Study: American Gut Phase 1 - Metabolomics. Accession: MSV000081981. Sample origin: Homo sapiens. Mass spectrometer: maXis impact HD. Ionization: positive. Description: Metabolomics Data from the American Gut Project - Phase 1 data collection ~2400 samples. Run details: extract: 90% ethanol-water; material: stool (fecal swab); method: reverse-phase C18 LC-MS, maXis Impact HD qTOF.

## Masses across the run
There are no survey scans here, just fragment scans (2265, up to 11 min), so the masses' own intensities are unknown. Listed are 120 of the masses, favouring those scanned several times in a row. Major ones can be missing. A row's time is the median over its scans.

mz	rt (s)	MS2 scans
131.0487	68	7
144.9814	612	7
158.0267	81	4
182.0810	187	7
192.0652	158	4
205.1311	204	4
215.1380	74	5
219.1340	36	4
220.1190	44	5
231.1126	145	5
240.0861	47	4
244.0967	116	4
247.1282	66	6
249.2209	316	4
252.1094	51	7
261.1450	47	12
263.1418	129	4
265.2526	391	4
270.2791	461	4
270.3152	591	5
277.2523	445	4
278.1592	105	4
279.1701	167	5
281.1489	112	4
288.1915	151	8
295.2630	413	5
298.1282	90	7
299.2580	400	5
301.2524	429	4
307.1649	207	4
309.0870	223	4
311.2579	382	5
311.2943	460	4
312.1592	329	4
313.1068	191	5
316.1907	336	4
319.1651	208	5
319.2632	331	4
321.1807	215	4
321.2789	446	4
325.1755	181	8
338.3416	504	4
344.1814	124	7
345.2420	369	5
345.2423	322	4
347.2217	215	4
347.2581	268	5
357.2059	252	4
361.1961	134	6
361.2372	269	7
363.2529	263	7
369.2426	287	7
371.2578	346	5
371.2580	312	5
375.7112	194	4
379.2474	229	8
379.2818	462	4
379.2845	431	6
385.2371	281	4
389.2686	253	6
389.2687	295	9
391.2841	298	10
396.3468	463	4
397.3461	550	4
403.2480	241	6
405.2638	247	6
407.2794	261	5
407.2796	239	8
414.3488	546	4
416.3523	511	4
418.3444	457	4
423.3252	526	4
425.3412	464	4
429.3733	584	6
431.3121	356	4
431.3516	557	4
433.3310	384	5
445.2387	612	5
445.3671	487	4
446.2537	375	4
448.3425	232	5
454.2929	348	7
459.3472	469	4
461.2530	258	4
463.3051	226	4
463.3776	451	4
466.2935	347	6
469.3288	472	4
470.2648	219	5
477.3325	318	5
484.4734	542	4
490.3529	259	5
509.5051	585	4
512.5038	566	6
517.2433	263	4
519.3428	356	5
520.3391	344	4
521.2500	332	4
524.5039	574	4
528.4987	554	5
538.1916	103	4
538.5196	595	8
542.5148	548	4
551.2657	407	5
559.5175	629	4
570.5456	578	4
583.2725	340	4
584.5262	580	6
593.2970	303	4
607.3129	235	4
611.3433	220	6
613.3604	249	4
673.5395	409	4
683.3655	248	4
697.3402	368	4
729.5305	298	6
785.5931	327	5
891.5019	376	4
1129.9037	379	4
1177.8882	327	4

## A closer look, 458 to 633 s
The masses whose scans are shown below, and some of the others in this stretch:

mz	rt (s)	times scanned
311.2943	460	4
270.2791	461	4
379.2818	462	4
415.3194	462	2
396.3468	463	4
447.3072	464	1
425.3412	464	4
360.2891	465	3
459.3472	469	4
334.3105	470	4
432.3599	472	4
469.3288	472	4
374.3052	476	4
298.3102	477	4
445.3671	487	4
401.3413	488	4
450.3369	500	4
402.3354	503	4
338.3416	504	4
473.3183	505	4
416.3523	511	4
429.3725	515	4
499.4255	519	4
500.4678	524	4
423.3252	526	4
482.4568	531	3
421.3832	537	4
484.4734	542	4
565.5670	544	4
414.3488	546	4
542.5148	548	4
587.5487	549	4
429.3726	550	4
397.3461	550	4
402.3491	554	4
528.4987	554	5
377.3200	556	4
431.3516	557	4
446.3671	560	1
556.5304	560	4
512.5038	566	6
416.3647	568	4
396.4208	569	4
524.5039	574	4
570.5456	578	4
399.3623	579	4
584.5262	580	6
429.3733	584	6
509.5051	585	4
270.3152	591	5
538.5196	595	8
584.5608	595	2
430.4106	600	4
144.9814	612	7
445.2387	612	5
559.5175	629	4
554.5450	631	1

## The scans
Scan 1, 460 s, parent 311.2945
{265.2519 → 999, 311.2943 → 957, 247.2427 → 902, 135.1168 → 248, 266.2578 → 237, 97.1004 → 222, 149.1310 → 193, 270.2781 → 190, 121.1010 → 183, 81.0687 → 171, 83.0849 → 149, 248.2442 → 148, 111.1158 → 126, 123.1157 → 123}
Ion C20H39O2+, likely [M+H]+ of C20H38O2; structure open. (p = 0.97). Class: Fatty Acyls.
Annotated peaks:
- 81.0687 C6H9+
- 83.0849 C6H11+
- 97.1004 C7H13+
- 111.1158 C8H15+
- 121.1010 C9H13+
- 123.1157 C9H15+
- 135.1168 C10H15+
- 265.2519 C18H33O+ (loss of C2H6O)
- 311.2943 precursor

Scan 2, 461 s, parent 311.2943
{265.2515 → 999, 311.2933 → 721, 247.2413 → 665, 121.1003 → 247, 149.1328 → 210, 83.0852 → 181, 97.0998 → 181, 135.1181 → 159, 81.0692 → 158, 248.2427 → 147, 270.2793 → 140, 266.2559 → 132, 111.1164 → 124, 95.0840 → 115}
Ion C20H39O2+, likely [M+H]+ of C20H38O2; structure open. (p = 0.97). Class: Fatty Acyls.
Annotated peaks:
- 81.0692 C6H9+
- 83.0852 C6H11+
- 111.1164 C8H15+
- 121.1003 C9H13+
- 149.1328 C11H17+
- 247.2413 C18H31+
- 265.2515 C18H33O+ (loss of C2H6O)
- 311.2933 precursor

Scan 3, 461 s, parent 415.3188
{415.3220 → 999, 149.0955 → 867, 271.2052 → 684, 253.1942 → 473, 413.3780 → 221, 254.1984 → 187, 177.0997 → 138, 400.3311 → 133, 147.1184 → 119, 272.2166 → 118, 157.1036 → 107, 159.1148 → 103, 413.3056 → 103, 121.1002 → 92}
Ion formula probably C27H43O3+. (p = 0.68).
Structure candidates for C27H42O3 [M+H]+, most likely first:
- diosgenin, CC1CCC2(OC1)OC1CC3C4CC=C5CC(O)CCC5(C)C4CCC3(C)C1C2C, p=0.26
- something else, p=0.74
Annotated peaks:
- 121.1002 C9H13+
- 149.0955 C10H13O+
- 253.1942 C19H25+
- 271.2052 C19H27O+
- 415.3220 precursor

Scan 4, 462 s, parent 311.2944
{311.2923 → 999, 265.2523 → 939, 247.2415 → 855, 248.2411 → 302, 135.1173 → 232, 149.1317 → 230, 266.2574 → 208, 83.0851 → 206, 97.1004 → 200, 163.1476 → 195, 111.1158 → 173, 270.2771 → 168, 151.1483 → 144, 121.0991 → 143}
Ion C20H39O2+, likely [M+H]+ of C20H38O2; structure open. (p = 0.97). Class: Fatty Acyls.
Annotated peaks:
- 83.0851 C6H11+
- 97.1004 C7H13+
- 111.1158 C8H15+
- 135.1173 C10H15+
- 149.1317 C11H17+
- 151.1483 C11H19+
- 163.1476 C12H19+
- 247.2415 C18H31+
- 265.2523 C18H33O+ (loss of C2H6O)
- 311.2923 precursor

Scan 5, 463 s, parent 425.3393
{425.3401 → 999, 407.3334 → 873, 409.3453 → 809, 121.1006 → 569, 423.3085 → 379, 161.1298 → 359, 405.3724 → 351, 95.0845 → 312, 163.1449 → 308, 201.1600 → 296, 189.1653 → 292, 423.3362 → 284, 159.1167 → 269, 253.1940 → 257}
Ion formula probably C29H45O2+. This scan alone may not settle the call.

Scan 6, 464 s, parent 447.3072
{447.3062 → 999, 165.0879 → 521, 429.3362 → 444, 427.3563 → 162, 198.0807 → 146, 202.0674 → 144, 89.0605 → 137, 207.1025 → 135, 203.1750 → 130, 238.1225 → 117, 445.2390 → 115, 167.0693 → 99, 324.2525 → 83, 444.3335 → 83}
Ion formula probably C25H44NaO5+. Another ion of the same compound would help confirm this.

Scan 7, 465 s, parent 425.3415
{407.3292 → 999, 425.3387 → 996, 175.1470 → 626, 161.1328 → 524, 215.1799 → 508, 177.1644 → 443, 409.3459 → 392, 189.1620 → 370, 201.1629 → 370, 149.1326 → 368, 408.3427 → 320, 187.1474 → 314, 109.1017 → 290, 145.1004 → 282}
Composition C29H45O2+; not identified further. (p = 1.00).
Annotated peaks:
- 109.1017 C8H13+
- 145.1004 C11H13+
- 149.1326 C11H17+
- 161.1328 C12H17+
- 175.1470 C13H19+
- 177.1644 C13H21+
- 187.1474 C14H19+
- 201.1629 C15H21+
- 215.1799 C16H23+
- 407.3292 C29H43O+ (loss of H2O)
- 425.3387 precursor

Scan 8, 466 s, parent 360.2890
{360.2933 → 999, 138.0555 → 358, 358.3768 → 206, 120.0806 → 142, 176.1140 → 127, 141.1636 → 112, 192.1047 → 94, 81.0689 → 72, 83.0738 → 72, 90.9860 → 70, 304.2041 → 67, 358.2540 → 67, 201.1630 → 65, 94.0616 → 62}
By mass alone: 141.1636 C10H21+, 120.0806 C8H10N+.

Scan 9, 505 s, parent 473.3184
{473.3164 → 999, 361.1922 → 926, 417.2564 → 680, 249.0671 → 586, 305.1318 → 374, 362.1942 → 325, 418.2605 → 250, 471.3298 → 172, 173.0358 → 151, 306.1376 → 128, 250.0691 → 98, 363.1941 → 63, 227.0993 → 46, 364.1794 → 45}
Ion C29H46O3P+, likely [M+H]+ of C29H45O3P; structure open. (p = 0.91). Class: Benzene and substituted derivatives.
Structure candidates for C29H45O3P [M+H]+, most likely first:
- CC(C)(C)c1ccc(OP(C)(=O)Oc2ccc(C(C)(C)C)cc2C(C)(C)C)c(C(C)(C)C)c1, p=0.25
- bis(2,4-ditert-butylphenyl) methyl phosphite, COP(Oc1ccc(C(C)(C)C)cc1C(C)(C)C)Oc1ccc(C(C)(C)C)cc1C(C)(C)C, p=0.14
- Cc1cc(C(C)(C)C)c(OP(O)Oc2ccc(C(C)(C)C)cc2C(C)(C)C)c(C(C)(C)C)c1, p=0.11
- something else, p=0.50
Annotated peaks:
- 173.0358 C7H10O3P+
- 249.0671 C13H14O3P+
- 361.1922 C21H30O3P+
- 473.3164 precursor

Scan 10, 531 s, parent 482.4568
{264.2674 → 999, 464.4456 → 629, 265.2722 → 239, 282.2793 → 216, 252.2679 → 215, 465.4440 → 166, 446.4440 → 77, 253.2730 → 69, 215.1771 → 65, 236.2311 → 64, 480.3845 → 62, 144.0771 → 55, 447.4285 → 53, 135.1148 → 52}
Fragments are those of a ceramide. Mass fits Cer 18:1;O2/12:0, C30H59NO3, as [M+H]+. Double-bond positions are not determined.
Annotated peaks:
- 252.2679 C17H34N+
- 264.2674 C18H34N+
- 282.2793 C18H36NO+
- 464.4456 C30H58NO2+ (loss of H2O)

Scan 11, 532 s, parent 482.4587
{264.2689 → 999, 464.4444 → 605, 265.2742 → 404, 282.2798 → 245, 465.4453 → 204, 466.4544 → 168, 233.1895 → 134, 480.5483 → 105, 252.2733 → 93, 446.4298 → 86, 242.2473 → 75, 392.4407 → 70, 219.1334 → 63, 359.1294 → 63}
The fragments point to ceramide: Cer 18:1;O2/12:0, C30H59NO3, [M+H]+.
Annotated peaks:
- 233.1895 C16H25O+
- 242.2473 C15H32NO+
- 264.2689 C18H34N+
- 282.2798 C18H36NO+
- 464.4444 C30H58NO2+ (loss of H2O)

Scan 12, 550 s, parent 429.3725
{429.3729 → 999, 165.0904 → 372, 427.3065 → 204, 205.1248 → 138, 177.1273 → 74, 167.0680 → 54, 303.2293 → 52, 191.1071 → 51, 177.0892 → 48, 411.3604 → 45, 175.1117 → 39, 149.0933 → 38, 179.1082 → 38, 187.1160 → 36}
Composition C29H49O2+; not identified further. (p = 0.99).
Annotated peaks:
- 165.0904 C10H13O2+
- 175.1117 C12H15O+
- 177.1273 C12H17O+
- 191.1071 C12H15O2+
- 411.3604 C29H47O+ (loss of H2O)
- 429.3729 precursor

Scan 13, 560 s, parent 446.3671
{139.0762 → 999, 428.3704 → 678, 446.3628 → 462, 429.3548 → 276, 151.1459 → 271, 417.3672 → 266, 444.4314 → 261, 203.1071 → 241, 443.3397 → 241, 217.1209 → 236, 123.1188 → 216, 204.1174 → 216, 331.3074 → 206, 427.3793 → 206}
Unassigned.

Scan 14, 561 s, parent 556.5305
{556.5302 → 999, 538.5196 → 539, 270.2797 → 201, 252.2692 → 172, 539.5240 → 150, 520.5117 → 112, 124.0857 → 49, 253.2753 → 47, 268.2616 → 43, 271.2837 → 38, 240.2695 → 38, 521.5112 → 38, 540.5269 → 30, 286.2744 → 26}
Ion C34H70NO4+, likely [M+H]+ of C34H69NO4; structure open. (p = 0.97).
Annotated peaks:
- 270.2797 C17H36NO+
- 286.2744 C17H36NO2+
- 538.5196 C34H68NO3+ (loss of H2O)
- 556.5302 precursor

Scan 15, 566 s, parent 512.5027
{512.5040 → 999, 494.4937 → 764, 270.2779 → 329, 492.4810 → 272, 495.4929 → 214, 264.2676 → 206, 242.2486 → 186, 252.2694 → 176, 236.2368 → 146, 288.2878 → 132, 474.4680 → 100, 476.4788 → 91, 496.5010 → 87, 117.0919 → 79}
Ion C32H66NO3+, likely [M+H]+ of C32H65NO3; structure open. (p = 0.97). Class: Sphingolipids.
Annotated peaks:
- 236.2368 C16H30N+
- 264.2676 C18H34N+
- 270.2779 C17H36NO+
- 288.2878 C17H38NO2+
- 494.4937 C32H64NO2+ (loss of H2O)
- 512.5040 precursor

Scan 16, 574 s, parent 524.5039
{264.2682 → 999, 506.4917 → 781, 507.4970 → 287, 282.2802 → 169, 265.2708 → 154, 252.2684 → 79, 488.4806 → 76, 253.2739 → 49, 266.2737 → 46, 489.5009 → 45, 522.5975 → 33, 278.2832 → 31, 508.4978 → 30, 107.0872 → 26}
ceramide; Cer 18:1;O2/15:0; C33H65NO3; [M+H]+. Double-bond positions are not determined.
Annotated peaks:
- 252.2684 C17H34N+
- 264.2682 C18H34N+
- 488.4806 C33H62NO+ (loss of 2 H2O)
- 506.4917 C33H64NO2+ (loss of H2O)

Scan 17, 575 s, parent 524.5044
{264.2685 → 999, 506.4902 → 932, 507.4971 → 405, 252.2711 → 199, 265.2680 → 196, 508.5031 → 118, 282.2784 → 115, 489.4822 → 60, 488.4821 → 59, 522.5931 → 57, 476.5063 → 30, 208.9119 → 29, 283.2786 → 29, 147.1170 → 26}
ceramide; Cer 18:1;O2/15:0; C33H65NO3; [M+H]+. Double-bond positions are not determined.
Annotated peaks:
- 264.2685 C18H34N+
- 282.2784 C18H36NO+
- 488.4821 C33H62NO+ (loss of 2 H2O)
- 506.4902 C33H64NO2+ (loss of H2O)

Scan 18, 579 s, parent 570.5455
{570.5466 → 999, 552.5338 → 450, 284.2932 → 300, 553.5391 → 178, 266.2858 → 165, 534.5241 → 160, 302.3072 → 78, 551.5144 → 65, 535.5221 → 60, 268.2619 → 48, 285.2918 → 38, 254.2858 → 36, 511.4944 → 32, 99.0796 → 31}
[M+H]+ of Cer 35:0;O3, C35H71NO4. (p = 0.95).
Annotated peaks:
- 99.0796 C6H11O+
- 268.2619 C17H34NO+
- 284.2932 C18H38NO+
- 534.5241 C35H68NO2+ (loss of 2 H2O)
- 552.5338 C35H70NO3+ (loss of H2O)
- 570.5466 precursor

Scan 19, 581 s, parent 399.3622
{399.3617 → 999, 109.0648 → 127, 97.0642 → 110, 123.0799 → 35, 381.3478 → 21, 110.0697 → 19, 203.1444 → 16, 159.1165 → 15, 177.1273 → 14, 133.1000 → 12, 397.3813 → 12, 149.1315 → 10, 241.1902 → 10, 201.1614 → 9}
Ion C28H47O+, likely [M+H]+ of C28H46O; structure open. (p = 0.96). Class: Steroids and steroid derivatives.
Structure candidates for C28H46O [M+H]+, most likely first:
- campest-4-en-3-one, CC(C)C(C)CCC(C)C1CCC2C3CCC4=CC(=O)CCC4(C)C3CCC12C, p=0.48
- CCC(C)CCCC(C)C1CCC2C3CCC4=CC(=O)CCC4(C)C3CCC12C, p=0.10
- CCC(CCCC1CCC2C3CCC4=CC(=O)CCC4(C)C3CCC12C)C(C)C, p=0.04
- CC(C)CCCC(C)C1CCC2C3C(C)CC4=CC(=O)CCC4(C)C3CCC12C, p=0.04
- CC(C)CCCC(C)C1CCC2C3CC(C)C4=CC(=O)CCC4(C)C3CCC12C, p=0.04
- something else, p=0.30
Annotated peaks:
- 97.0642 C6H9O+
- 109.0648 C7H9O+
- 123.0799 C8H11O+
- 133.1000 C10H13+
- 149.1315 C11H17+
- 159.1165 C12H15+
- 177.1273 C12H17O+
- 399.3617 precursor

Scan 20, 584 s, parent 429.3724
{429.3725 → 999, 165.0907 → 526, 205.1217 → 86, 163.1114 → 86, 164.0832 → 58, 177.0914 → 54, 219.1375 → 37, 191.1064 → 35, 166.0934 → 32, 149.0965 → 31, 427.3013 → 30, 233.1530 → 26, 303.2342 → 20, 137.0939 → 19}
Composition C29H49O2+; not identified further. (p = 0.96). Class: Prenol lipids.
Annotated peaks:
- 149.0965 C10H13O+
- 163.1114 C11H15O+
- 164.0832 C10H12O2+•
- 165.0907 C10H13O2+
- 177.0914 C11H13O2+
- 191.1064 C12H15O2+
- 205.1217 C13H17O2+
- 219.1375 C14H19O2+
- 233.1530 C15H21O2+
- 429.3725 precursor

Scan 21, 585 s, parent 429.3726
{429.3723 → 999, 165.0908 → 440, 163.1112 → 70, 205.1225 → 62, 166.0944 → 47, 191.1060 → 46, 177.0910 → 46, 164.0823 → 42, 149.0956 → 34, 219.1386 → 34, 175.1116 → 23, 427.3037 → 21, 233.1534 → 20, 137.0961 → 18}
Composition C29H49O2+; not identified further. (p = 0.96). Class: Prenol lipids.
Annotated peaks:
- 137.0961 C9H13O+
- 149.0956 C10H13O+
- 163.1112 C11H15O+
- 165.0908 C10H13O2+
- 175.1116 C12H15O+
- 177.0910 C11H13O2+
- 191.1060 C12H15O2+
- 205.1225 C13H17O2+
- 233.1534 C15H21O2+
- 429.3723 precursor

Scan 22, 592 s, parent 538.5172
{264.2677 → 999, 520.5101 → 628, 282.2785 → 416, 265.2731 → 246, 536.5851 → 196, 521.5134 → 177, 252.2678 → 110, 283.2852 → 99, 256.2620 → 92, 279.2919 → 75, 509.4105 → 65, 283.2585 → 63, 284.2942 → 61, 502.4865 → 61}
Cer 18:1;O2/16:0, C34H67NO3, [M+H]+; ceramide by its class-specific fragments. Double-bond positions are not determined.
Annotated peaks:
- 252.2678 C17H34N+
- 256.2620 C16H34NO+
- 264.2677 C18H34N+
- 282.2785 C18H36NO+
- 284.2942 C18H38NO+
- 520.5101 C34H66NO2+ (loss of H2O)

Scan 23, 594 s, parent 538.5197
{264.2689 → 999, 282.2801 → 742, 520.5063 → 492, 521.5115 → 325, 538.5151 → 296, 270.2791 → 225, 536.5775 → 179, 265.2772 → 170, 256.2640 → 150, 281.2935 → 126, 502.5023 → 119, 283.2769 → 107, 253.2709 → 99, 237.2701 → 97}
Level 3: Cer 18:1;O2/16:0 | C34H67NO3 | [M+H]+.
Annotated peaks:
- 256.2640 C16H34NO+
- 264.2689 C18H34N+
- 270.2791 C17H36NO+
- 520.5063 C34H66NO2+ (loss of H2O)
- 538.5151 precursor

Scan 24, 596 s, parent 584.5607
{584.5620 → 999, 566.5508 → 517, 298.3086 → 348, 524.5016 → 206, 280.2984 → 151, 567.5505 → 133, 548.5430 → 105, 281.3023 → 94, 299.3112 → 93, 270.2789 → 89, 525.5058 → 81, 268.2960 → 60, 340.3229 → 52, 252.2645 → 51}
Ion C36H74NO4+, likely [M+H]+ of C36H73NO4; structure open. (p = 0.93).
Annotated peaks:
- 270.2789 C17H36NO+
- 280.2984 C19H38N+
- 298.3086 C19H40NO+
- 524.5016 C33H66NO3+ (loss of C3H8O)
- 566.5508 C36H72NO3+ (loss of H2O)
- 584.5620 precursor

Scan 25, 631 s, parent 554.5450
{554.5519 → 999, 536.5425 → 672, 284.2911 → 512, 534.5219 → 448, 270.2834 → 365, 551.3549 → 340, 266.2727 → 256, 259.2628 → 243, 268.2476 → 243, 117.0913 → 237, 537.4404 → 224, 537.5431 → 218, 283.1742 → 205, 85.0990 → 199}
By mass alone: 117.0913 C6H13O2+.

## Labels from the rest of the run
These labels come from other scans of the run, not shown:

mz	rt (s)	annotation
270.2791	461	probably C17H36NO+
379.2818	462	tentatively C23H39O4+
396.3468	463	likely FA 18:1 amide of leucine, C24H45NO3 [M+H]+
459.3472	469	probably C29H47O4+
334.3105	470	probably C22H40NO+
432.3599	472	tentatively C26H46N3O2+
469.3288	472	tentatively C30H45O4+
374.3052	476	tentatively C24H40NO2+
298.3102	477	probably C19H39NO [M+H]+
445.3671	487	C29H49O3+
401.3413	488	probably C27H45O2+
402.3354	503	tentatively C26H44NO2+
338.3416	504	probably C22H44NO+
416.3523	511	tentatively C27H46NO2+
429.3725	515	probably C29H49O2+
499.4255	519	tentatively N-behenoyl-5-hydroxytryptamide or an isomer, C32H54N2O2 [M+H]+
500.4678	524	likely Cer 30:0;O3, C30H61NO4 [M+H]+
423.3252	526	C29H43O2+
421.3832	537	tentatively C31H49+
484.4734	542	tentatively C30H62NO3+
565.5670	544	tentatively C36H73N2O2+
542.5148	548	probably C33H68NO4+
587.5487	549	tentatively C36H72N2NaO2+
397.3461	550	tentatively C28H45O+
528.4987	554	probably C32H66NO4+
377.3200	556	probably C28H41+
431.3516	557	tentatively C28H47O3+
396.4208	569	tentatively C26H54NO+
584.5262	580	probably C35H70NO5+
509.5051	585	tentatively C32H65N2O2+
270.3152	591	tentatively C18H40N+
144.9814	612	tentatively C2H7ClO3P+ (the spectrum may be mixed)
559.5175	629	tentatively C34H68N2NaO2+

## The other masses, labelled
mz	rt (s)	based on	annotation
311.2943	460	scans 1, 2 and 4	probably C20H38O2 [M+H]+
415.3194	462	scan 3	tentatively C27H43O3+
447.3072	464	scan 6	tentatively C25H44NaO5+
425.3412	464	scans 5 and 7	tentatively C29H45O2+
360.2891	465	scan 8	no label
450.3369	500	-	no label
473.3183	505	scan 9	probably C29H45O3P [M+H]+
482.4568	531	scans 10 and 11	Cer 18:1;O2/12:0, C30H59NO3 [M+H]+
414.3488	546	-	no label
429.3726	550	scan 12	C29H49O2+
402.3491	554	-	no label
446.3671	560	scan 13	no label
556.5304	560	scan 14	probably C34H69NO4 [M+H]+
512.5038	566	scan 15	probably C32H65NO3 [M+H]+
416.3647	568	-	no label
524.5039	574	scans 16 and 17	Cer 18:1;O2/15:0, C33H65NO3 [M+H]+
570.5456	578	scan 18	Cer 35:0;O3, C35H71NO4 [M+H]+
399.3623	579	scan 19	probably C28H46O [M+H]+
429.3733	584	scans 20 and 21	C29H49O2+
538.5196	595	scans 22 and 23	Cer 18:1;O2/16:0, C34H67NO3 [M+H]+
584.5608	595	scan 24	probably C36H73NO4 [M+H]+
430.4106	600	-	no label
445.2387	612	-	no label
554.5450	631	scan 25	no label